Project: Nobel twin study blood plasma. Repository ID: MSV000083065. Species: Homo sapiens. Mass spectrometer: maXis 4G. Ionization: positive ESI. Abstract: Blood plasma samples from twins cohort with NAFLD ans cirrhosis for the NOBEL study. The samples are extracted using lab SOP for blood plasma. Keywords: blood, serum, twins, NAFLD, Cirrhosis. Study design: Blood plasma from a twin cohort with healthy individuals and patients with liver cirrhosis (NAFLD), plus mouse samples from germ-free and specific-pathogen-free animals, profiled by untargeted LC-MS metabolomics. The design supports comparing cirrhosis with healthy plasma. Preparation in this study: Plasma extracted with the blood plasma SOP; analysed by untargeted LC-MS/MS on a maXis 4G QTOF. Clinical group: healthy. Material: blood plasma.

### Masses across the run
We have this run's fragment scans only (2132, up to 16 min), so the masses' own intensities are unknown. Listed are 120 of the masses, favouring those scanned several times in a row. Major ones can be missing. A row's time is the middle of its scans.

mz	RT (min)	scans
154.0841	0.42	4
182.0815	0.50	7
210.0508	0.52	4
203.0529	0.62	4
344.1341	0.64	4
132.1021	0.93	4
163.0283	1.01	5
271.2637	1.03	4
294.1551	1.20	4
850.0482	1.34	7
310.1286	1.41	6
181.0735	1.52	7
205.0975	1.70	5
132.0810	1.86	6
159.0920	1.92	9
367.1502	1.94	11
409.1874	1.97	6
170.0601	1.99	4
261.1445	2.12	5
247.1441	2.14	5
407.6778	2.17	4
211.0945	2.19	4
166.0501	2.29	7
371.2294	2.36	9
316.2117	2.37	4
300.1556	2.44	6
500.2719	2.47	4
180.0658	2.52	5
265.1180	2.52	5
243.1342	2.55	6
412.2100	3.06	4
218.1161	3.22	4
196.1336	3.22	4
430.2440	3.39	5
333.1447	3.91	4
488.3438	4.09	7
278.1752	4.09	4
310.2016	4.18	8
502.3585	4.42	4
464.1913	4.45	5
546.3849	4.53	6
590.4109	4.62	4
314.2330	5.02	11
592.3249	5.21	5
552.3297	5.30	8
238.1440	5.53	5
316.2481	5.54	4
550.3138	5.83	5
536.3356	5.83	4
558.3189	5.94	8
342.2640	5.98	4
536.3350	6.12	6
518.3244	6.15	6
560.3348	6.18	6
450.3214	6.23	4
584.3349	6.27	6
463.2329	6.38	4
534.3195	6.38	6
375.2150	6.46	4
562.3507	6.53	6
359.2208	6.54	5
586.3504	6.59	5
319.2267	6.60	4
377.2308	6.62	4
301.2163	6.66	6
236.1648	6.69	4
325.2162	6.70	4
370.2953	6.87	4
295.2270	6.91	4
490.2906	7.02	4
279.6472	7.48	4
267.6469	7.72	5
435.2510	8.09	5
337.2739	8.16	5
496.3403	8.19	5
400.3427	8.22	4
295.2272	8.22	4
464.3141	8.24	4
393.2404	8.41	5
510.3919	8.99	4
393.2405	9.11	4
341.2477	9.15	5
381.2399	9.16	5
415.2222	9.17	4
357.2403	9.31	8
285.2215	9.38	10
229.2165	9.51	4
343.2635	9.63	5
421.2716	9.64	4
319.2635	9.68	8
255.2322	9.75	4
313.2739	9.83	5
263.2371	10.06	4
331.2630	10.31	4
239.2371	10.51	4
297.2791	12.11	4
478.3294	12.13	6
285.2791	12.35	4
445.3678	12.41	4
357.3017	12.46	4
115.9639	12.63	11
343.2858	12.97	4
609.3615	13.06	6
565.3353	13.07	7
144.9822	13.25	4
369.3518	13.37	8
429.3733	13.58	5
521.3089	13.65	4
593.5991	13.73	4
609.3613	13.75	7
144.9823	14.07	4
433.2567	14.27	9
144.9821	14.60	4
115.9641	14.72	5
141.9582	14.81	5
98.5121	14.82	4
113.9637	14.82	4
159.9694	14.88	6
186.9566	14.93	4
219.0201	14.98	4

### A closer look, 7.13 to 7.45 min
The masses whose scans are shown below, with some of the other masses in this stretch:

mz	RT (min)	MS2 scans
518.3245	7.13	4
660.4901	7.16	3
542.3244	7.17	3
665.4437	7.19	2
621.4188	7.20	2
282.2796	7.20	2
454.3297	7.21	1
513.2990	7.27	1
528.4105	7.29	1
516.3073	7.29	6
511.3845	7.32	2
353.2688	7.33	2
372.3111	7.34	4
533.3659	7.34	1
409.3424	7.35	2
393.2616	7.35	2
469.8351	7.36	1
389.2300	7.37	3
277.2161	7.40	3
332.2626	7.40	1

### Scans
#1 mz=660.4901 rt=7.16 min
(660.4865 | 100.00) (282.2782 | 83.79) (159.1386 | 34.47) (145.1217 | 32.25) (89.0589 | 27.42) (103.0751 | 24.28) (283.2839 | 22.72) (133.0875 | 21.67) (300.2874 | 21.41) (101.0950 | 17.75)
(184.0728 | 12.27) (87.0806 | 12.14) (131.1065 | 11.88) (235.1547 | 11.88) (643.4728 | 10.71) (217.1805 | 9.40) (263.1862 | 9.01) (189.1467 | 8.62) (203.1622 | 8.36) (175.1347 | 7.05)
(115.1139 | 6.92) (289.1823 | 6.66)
Best ion formula, uncertain: C32H70NO12+. This spectrum alone may not be enough to confirm it.
Annotated peaks:
282.2782 C18H36NO+
263.1862 C13H27O5+
235.1547 C11H23O5+
217.1805 C12H25O3+
159.1386 C9H19O2+
145.1217 C8H17O2+
131.1065 C7H15O2+
103.0751 C5H11O2+
89.0589 C4H9O2+
87.0806 C5H11O+

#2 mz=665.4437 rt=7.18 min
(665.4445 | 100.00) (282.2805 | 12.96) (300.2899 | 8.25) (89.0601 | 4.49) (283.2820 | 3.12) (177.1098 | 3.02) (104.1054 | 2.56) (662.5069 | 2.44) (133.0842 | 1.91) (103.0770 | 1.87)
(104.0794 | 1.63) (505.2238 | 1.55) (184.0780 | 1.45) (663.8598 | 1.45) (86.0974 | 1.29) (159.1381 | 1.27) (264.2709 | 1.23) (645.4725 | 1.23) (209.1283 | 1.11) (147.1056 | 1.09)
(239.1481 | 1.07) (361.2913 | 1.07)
By mass alone: 159.1381 C9H19O2+, 89.0601 C4H9O2+. Often a marker: 89.0601 (polyethylene glycol unit); isomers are possible. No formula scored well. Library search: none.

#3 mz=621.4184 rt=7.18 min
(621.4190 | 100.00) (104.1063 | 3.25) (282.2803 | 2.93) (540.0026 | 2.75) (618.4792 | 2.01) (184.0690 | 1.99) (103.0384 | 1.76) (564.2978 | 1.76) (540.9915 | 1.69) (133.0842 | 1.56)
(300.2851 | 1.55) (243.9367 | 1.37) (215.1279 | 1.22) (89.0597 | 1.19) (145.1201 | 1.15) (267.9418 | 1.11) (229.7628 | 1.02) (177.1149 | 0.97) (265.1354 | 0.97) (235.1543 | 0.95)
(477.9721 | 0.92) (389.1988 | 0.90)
By mass alone: 103.0384 C4H7O3+, 89.0597 C4H9O2+. Often a marker: 89.0597 (polyethylene glycol unit); isomers are possible. No formula scored well. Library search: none.

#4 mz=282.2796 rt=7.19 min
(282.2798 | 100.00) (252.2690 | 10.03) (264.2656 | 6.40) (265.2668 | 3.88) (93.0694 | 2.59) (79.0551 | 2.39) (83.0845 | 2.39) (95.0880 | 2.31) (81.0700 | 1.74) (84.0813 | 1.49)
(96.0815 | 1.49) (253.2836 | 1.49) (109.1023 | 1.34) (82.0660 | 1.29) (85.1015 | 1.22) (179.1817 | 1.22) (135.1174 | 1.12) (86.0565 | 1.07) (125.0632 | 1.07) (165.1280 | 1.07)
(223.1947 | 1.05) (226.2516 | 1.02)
The ion is C18H36NO+.

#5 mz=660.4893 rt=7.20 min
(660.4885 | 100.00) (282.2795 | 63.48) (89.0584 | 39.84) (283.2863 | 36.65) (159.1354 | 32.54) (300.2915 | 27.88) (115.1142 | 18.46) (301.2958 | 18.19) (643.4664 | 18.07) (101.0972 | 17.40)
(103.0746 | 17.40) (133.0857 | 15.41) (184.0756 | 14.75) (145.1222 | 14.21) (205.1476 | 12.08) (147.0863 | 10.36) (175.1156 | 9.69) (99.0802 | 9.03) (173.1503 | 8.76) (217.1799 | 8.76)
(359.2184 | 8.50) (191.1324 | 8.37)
Best ion formula, uncertain: C32H70NO12+. This spectrum alone may not be enough to confirm it.

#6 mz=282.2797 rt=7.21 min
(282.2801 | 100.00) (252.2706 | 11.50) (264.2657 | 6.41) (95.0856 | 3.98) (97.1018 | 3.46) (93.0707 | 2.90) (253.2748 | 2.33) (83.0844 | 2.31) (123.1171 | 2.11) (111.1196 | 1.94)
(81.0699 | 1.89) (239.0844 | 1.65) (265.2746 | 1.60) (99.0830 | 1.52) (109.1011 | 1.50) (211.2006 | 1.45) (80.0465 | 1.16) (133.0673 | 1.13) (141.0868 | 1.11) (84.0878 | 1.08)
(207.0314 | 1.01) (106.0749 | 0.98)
The ion is C18H36NO+.

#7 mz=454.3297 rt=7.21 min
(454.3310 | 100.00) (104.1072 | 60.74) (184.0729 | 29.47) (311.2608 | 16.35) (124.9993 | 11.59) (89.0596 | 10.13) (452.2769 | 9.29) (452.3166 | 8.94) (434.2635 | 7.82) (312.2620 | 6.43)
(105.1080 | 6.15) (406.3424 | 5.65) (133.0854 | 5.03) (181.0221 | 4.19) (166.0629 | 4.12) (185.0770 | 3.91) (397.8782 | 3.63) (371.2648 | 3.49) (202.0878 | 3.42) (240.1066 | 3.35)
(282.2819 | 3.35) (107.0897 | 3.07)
Likely formula C22H48NO6P ([M+H]+, ion C22H49NO6P+). Likely class: Glycerophospholipids.
Annotated peaks:
454.3310 C22H49NO6P+ (precursor)
184.0729 C5H15NO4P+
166.0629 C5H13NO3P+
124.9993 C2H6O4P+
104.1072 C5H14NO+

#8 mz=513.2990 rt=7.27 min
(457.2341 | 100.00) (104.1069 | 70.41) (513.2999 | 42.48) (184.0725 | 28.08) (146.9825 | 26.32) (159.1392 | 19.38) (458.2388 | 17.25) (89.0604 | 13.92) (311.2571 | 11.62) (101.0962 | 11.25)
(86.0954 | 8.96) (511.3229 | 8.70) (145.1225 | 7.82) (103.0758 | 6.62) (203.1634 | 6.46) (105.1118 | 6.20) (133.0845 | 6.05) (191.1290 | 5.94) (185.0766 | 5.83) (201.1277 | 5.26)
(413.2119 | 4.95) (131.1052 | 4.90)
Best ion formula, uncertain: C26H45N2O6S+. This spectrum alone may not be enough to confirm it.

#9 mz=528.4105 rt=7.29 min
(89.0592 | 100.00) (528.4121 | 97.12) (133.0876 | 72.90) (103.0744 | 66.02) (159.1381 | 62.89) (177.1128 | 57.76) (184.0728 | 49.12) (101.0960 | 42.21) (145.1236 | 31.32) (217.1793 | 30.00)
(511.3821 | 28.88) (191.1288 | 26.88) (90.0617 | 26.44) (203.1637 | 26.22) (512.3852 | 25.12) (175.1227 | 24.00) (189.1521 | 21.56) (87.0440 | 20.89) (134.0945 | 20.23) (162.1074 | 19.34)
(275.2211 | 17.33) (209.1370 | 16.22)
By mass alone: 159.1381 C9H19O2+, 101.0960 C6H13O+, 89.0592 C4H9O2+, 87.0440 C4H7O2+. Often a marker: 89.0592 (polyethylene glycol unit); isomers are possible. No formula scored well. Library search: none.

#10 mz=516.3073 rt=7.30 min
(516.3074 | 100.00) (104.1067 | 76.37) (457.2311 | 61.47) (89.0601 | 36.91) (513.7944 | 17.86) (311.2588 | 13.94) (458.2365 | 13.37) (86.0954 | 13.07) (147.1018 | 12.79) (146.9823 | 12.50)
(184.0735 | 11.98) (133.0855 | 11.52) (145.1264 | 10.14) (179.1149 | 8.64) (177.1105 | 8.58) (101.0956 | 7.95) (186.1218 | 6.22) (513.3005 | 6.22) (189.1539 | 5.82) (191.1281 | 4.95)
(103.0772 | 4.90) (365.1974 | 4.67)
Tentatively the lipid LPC 16:1 (C24H48NO7P, [M+Na]+).
Annotated peaks:
457.2311 C21H39NaO7P+ loss of C3H9N
311.2588 C19H35O3+
191.1281 C9H19O4+
147.1018 C7H15O3+
146.9823 C2H5NaO4P+
104.1067 C5H14NO+
101.0956 C6H13O+

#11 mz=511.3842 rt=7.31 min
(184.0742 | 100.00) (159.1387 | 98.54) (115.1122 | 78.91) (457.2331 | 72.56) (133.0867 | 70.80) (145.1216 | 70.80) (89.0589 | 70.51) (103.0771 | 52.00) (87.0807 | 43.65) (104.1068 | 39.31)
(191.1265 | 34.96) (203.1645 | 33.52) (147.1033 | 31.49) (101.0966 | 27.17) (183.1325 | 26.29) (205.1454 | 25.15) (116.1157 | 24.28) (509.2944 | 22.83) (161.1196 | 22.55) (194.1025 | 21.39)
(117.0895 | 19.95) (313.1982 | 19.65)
By mass alone: 115.1122 C7H15O+, 104.1068 C5H14NO+, 101.0966 C6H13O+, 87.0807 C5H11O+. Often a marker: 104.1068 (choline); isomers are possible. No formula scored well. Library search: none.

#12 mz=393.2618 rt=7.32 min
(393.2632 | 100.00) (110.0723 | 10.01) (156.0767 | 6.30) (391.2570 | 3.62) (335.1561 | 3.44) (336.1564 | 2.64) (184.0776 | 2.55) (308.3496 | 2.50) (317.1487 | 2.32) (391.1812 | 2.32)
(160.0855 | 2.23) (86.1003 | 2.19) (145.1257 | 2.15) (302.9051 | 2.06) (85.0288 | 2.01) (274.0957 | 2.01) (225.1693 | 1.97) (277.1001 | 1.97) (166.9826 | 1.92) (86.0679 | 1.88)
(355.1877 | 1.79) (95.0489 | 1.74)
By mass alone: 156.0767 C6H10N3O2+, 95.0489 C6H7O+, 85.0288 C4H5O2+. No formula scored well. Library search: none.

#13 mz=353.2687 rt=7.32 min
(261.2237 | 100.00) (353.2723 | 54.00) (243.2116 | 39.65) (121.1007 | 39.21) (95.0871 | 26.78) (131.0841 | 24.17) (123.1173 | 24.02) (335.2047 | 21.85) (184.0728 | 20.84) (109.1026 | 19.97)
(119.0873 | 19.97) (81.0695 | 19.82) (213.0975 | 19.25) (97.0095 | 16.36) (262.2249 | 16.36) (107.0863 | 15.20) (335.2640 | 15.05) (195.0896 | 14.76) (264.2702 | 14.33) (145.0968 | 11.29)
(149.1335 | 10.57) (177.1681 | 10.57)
By mass alone: 145.0968 C6H13N2O2+, 123.1173 C9H15+, 121.1007 C9H13+, 81.0695 C6H9+. No formula scored well. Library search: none.

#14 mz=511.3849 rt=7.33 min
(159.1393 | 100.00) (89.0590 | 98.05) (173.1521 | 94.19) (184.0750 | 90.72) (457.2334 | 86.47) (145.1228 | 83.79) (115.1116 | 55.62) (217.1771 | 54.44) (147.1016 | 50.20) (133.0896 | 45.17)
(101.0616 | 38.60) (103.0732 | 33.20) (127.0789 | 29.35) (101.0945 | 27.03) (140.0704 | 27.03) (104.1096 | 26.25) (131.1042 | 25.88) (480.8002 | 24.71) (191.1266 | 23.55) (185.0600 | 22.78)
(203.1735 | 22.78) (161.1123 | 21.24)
By mass alone: 147.1016 C7H15O3+, 145.1228 C8H17O2+, 140.0704 C7H10NO2+, 115.1116 C7H15O+. No formula scored well. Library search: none.

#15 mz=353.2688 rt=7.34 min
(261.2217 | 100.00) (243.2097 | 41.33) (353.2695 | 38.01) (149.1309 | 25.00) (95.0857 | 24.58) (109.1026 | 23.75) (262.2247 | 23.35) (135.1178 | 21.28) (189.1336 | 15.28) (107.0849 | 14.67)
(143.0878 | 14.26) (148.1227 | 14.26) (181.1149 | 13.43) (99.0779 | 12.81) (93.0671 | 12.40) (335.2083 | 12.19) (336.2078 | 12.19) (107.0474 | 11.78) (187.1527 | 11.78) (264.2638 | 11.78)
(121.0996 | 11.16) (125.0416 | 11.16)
Tentatively the lipid MG 18:3 (C21H36O4, [M+H]+).

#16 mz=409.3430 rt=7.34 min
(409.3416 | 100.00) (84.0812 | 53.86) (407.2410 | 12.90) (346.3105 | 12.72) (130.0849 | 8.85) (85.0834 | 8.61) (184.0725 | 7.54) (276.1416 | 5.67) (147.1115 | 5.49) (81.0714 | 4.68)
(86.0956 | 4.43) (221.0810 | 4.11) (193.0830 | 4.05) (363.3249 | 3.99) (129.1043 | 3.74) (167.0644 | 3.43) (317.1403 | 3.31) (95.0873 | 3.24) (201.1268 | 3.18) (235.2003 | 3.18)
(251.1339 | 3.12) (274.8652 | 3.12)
Likely the lipid FA 18:2 amide of lysine (C24H44N2O3, [M+H]+).
Annotated peaks:
409.3416 C24H45N2O3+ (precursor)
346.3105 C23H40NO+ loss of CH5NO2
201.1268 C14H17O+
86.0956 C5H12N+
84.0812 C5H10N+

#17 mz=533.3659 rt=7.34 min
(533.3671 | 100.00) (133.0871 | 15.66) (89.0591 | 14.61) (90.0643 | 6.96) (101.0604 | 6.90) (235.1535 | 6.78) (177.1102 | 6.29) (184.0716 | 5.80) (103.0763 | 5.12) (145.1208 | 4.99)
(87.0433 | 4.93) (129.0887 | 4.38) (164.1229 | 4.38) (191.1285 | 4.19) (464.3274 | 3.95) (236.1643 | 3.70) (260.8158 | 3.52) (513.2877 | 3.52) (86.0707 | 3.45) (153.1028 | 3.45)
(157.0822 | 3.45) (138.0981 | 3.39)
By mass alone: 153.1028 C8H13N2O+, 86.0707 C3H8N3+. No formula scored well. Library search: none.

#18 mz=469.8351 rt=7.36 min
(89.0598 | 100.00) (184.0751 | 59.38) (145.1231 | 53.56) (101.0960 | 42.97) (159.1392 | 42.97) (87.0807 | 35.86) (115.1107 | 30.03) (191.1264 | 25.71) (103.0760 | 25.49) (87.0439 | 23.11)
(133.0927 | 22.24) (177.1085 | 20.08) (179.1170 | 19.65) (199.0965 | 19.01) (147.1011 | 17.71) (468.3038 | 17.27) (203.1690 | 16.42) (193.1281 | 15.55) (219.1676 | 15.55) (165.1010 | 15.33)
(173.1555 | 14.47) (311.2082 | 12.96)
By mass alone: 101.0960 C6H13O+, 89.0598 C4H9O2+, 87.0807 C5H11O+, 87.0439 C4H7O2+. Often a marker: 89.0598 (polyethylene glycol unit); isomers are possible. No formula scored well. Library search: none.

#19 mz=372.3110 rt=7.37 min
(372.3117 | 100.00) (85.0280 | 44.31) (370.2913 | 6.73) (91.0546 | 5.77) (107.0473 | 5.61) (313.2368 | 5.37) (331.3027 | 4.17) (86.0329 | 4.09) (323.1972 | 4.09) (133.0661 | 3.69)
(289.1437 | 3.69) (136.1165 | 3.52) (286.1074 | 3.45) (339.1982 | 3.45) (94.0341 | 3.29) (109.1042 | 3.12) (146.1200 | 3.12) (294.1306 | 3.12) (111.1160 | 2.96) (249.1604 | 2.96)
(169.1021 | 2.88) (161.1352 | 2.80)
The ion is C21H42NO4+.
Annotated peaks:
372.3117 C21H42NO4+ (precursor)
313.2368 C18H33O4+ loss of C3H9N
169.1021 C13H13+
111.1160 C8H15+
91.0546 C7H7+
85.0280 C4H5O2+

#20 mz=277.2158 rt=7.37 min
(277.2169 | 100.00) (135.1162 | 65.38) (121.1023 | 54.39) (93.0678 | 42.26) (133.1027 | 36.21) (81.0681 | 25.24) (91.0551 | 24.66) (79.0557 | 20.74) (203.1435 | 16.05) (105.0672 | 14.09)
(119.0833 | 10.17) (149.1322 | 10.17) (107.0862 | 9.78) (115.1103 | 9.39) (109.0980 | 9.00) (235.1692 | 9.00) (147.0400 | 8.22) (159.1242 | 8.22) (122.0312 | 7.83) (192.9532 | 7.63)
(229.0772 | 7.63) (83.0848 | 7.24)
The ion is C18H29O2+.

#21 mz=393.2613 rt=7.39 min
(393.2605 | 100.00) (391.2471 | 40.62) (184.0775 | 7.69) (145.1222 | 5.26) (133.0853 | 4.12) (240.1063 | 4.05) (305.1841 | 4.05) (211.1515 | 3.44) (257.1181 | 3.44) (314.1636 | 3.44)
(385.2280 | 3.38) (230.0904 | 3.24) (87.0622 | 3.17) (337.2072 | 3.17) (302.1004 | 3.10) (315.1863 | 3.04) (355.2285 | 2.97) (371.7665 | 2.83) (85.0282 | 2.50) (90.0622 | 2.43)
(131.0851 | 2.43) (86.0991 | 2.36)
By mass alone: 145.1222 C8H17O2+, 131.0851 C10H11+, 85.0282 C4H5O2+. No formula scored well. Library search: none.

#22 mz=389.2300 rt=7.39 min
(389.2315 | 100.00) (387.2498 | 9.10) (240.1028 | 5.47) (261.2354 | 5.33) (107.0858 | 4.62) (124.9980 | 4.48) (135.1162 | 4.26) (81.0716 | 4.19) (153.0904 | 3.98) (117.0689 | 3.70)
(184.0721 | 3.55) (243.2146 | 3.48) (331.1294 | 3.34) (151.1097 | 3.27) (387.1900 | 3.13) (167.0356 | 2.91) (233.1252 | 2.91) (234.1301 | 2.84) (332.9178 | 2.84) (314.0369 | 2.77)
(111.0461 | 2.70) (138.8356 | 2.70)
By mass alone: 107.0858 C8H11+. No formula scored well. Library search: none.

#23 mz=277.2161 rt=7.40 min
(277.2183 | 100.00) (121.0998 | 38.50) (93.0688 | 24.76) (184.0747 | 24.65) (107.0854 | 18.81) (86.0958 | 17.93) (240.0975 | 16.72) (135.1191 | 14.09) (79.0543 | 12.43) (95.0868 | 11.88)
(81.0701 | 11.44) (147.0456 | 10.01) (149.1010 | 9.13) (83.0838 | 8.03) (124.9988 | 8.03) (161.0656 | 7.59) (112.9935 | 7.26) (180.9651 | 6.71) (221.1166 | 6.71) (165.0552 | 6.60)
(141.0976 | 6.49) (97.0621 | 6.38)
By mass alone: 107.0854 C8H11+, 81.0701 C6H9+, 79.0543 C6H7+. No formula scored well. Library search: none.

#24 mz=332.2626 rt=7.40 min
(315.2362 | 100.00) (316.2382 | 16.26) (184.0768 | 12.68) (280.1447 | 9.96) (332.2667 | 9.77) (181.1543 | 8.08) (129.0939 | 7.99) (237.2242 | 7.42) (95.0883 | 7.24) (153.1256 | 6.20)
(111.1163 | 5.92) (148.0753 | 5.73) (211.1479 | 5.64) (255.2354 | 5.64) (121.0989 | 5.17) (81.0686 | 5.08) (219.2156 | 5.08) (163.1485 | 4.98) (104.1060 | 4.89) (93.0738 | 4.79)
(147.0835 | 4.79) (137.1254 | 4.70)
Best ion formula, uncertain: C18H38NO2S+. A better scan would help confirm this.
Annotated peaks:
315.2362 C18H35O2S+ loss of NH3
163.1485 C12H19+
147.0835 C7H15OS+
111.1163 C8H15+
104.1060 C5H14NO+

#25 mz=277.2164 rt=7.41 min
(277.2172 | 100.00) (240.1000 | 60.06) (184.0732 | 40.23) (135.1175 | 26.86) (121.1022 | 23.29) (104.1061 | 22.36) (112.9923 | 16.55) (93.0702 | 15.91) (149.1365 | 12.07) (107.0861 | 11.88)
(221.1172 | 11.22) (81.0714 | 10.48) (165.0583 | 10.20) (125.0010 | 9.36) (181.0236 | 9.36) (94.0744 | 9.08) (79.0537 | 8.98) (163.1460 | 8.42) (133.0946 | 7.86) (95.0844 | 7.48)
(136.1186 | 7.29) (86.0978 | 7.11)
By mass alone: 135.1175 C10H15+, 107.0861 C8H11+, 93.0702 C7H9+, 79.0537 C6H7+. No formula scored well. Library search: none.

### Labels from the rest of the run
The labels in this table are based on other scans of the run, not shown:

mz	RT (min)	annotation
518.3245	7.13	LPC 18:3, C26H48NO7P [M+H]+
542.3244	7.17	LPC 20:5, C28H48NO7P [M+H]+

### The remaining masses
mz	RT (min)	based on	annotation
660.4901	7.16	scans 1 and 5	tentatively C32H70NO12+
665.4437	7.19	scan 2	not assigned
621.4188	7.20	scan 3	not assigned
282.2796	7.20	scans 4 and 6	probably C18H36NO+
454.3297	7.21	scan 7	probably C22H48NO6P [M+H]+
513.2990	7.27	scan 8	tentatively C26H45N2O6S+
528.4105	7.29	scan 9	not assigned
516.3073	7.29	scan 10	tentatively LPC 16:1, C24H48NO7P [M+Na]+
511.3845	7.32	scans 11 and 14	not assigned
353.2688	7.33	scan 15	tentatively MG 18:3, C21H36O4 [M+H]+
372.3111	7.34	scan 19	C21H42NO4+
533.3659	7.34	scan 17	not assigned
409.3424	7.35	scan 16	likely FA 18:2 amide of lysine, C24H44N2O3 [M+H]+
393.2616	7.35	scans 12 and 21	not assigned
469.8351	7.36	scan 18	not assigned
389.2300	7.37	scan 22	not assigned
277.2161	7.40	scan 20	probably C18H29O2+
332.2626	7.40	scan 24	tentatively C18H38NO2S+